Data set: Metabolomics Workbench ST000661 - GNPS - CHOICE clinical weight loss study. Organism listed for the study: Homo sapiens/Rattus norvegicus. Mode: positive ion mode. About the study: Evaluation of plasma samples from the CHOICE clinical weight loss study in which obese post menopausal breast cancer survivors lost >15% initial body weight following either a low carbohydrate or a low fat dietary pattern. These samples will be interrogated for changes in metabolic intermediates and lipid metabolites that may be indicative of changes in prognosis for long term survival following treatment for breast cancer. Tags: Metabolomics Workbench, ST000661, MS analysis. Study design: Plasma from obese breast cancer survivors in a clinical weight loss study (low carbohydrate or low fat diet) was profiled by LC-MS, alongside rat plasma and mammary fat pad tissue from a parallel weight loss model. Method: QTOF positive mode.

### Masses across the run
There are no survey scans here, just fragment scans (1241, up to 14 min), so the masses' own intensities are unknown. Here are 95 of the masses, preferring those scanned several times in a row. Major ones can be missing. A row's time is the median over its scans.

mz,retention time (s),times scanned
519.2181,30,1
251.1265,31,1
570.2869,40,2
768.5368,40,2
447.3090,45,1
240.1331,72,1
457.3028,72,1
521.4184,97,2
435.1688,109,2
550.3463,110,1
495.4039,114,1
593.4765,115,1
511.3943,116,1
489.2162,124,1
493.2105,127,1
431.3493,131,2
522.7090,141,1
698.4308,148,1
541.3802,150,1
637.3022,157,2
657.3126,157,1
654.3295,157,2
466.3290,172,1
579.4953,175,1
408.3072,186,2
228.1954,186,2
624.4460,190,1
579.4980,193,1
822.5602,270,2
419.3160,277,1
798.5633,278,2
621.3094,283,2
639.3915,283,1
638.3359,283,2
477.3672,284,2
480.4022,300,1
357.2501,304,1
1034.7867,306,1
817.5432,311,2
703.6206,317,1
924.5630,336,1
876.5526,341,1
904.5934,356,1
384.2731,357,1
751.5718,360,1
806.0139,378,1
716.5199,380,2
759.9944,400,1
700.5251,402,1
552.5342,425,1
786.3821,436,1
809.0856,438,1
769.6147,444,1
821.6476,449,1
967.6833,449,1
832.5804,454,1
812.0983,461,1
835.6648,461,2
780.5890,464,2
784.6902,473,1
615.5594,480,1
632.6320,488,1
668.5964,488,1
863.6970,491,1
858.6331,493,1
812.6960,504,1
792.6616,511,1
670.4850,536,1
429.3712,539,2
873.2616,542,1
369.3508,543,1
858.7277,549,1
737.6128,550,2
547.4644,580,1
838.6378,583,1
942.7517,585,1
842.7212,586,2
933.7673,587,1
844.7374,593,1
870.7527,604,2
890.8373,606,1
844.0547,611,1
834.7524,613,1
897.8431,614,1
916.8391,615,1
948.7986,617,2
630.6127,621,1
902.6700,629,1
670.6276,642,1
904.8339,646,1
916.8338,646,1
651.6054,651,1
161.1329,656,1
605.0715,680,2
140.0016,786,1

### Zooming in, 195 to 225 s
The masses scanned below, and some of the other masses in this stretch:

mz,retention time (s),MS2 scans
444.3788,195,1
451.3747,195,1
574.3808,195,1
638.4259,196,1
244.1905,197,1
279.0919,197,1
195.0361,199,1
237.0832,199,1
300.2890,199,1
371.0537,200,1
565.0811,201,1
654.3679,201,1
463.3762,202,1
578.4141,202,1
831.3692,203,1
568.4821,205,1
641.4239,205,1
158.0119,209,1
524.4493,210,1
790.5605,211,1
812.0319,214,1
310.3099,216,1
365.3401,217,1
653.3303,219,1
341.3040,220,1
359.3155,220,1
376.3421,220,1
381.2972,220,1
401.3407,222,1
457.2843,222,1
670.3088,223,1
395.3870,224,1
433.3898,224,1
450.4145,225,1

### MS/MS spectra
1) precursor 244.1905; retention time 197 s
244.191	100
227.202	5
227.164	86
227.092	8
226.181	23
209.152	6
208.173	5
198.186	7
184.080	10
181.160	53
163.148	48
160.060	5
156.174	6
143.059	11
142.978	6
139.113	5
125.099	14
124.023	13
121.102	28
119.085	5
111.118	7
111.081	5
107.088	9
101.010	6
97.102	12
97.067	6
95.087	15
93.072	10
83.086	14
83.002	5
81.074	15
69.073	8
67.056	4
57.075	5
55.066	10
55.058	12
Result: Fragments: 227.164 C13H23O3+, 181.160 C12H21O+, 163.148 C12H19+, 121.102 C9H13+. Ion formula C13H26NO3+; adduct and structure open.
Ranked candidates for C13H25NO3 [M+H]+:
  13-amino-13-oxotridecanoic acid, NC(=O)CCCCCCCCCCCC(=O)O (in silico) 0.11
  not listed 0.89

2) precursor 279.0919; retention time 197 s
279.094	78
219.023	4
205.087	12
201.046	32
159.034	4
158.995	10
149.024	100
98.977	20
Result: Ion formula C18H16OP+; adduct and structure open. Much of the strong signal is not assigned to this ion.

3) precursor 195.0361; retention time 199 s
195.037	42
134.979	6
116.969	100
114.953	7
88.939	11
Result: Likely inorganic or metal-containing ion.

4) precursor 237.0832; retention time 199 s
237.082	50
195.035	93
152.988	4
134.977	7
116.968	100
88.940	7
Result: Likely inorganic or metal-containing ion.

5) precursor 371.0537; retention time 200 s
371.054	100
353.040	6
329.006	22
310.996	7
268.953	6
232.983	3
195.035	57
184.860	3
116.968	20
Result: Likely metal adduct ion.

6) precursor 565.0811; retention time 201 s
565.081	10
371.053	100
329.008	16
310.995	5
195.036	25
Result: Tentative formulas, best first: C27H22N2O8PS+, score 0.17.

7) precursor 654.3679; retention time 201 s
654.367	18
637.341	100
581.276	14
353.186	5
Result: Precursor loses NH3 to 637.341.

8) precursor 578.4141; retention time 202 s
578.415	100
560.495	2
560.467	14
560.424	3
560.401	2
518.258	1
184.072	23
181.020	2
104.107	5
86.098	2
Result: lysophosphatidylcholine; LPC 22:1; C30H60NO7P; [M+H]+.

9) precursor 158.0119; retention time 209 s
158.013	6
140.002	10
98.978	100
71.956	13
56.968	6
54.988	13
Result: Likely inorganic or metal-containing ion.

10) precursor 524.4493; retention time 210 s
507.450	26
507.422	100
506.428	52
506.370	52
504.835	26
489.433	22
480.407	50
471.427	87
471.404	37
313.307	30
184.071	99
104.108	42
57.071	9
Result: Precursor loses NH3 to 507.422. Low-mass fragments fit 104.108 C5H14NO+. Possible markers: 104.108 (choline).

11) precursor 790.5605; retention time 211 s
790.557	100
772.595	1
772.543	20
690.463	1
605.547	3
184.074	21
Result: Ion formula probably C42H81NO10P+. This scan alone may not settle the call.

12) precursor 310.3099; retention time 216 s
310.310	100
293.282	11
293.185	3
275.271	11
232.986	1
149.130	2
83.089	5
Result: Ion formula probably C20H40NO+.

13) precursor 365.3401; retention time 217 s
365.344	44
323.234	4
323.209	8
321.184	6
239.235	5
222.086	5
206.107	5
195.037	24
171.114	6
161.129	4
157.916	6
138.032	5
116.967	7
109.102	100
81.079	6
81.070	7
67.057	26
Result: Ion formula probably C24H45O2+. This ion alone may not settle the call.

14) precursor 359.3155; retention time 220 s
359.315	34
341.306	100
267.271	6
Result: Tentatively the lipid MG 18:0 (C21H42O4, [M+H]+).

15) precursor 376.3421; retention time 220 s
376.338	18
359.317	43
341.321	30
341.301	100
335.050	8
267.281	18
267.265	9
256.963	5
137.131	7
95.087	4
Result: Elutes with scan 14, and together they fit one molecule, C21H42O4, as [M+H]+ there and [M+NH4]+ here. The ion is then C21H46NO4+.

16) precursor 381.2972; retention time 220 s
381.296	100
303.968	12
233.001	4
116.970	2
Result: Appears at about the same time as scan 14, and the two masses fit one molecule, C21H42O4, as [M+H]+ there and [M+Na]+ here. The ion is then C21H42NaO4+.

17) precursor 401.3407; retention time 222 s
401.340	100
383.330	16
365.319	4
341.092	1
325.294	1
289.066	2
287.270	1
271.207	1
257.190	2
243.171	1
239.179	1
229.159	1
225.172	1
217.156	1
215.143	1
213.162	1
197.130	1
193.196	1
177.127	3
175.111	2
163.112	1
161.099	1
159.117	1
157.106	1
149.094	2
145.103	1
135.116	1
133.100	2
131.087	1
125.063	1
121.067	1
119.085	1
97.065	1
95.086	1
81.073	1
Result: Assigned ions: 383.330 C27H43O+, 365.319 C27H41+, 257.190 C18H25O+, 177.127 C12H17O+, 159.117 C12H15+, 95.086 C7H11+. Ion formula C27H45O2+; adduct and structure open. Likely class: Steroids and steroid derivatives.
Ranked candidates for C27H44O2 [M+H]+:
  alfacalcidol, C=C1C(=CC=C2CCCC3(C)C2CCC3C(C)CCCC(C)C)CC(O)CC1O 0.27
  7alpha-Hydroxy-4-cholesten-3-one, CC(C)CCCC(C)C1CCC2C3C(O)C=C4CC(=O)CCC4(C)C3CCC12C 0.09
  Calcidiol, C=C1CCC(O)CC1=CC=C1CCCC2(C)C1CCC2C(C)CCCC(C)(C)O 0.05
  not listed 0.59

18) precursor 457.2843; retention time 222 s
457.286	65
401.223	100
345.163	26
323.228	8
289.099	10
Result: Fragments: 401.223 C24H34O3P+, 345.163 C20H26O3P+, 289.099 C16H18O3P+. Ion C28H42O3P+, likely [M+H]+ of C28H41O3P; structure open.
Ranked candidates for C28H41O3P [M+H]+:
  CC(C)(C)c1cc(C(C)(C)C)c2op(O)oc3c(C(C)(C)C)cc(C(C)(C)C)cc3c2c1 0.27
  not listed 0.73

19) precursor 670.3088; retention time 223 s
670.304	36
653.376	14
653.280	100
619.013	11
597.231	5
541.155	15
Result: Tentative formulas, best first: C36H43F3N3O6+, score 0.11.

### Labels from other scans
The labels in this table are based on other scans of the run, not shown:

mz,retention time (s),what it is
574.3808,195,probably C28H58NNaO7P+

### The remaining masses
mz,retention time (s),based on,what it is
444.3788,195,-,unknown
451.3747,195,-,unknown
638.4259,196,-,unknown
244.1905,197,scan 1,C13H26NO3+
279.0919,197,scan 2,probably C18H16OP+ (the spectrum may be mixed)
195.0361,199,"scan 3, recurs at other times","probably an inorganic or metal-containing ion (perhaps background, or a peak's tail)"
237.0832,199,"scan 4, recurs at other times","probably an inorganic or metal-containing ion (perhaps background, or a peak's tail)"
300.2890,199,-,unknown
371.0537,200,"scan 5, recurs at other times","probably a metal adduct ion (perhaps background, or a peak's tail)"
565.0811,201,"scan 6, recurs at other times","unknown (perhaps background, or a peak's tail)"
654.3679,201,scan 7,unknown
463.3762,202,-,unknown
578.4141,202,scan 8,"LPC 22:1, C30H60NO7P [M+H]+"
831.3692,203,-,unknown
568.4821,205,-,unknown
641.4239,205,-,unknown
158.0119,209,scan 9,probably an inorganic or metal-containing ion
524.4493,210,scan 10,unknown
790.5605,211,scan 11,tentatively C42H81NO10P+
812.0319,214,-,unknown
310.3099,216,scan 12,tentatively C20H40NO+
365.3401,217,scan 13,tentatively C24H45O2+
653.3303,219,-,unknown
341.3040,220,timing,probably [M+H-H2O]+ of the molecule that gives 359.3155 (tentatively MG 18:0)
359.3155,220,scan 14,"tentatively MG 18:0, C21H42O4 [M+H]+"
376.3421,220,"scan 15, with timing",probably [M+NH4]+ of the molecule that gives 359.3155 (tentatively MG 18:0)
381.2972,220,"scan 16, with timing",probably [M+Na]+ of the molecule that gives 359.3155 (tentatively MG 18:0)
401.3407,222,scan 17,C27H45O2+
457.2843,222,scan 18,probably C28H41O3P [M+H]+
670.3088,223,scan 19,unknown
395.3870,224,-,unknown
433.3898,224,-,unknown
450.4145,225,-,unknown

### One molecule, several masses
- At 220 s, 4 masses probably come from one molecule, tentatively MG 18:0 (C21H42O4): 359.3155 [M+H]+, 381.2972 [M+Na]+, 376.3421 [M+NH4]+ and 341.3040 [M+H-H2O]+.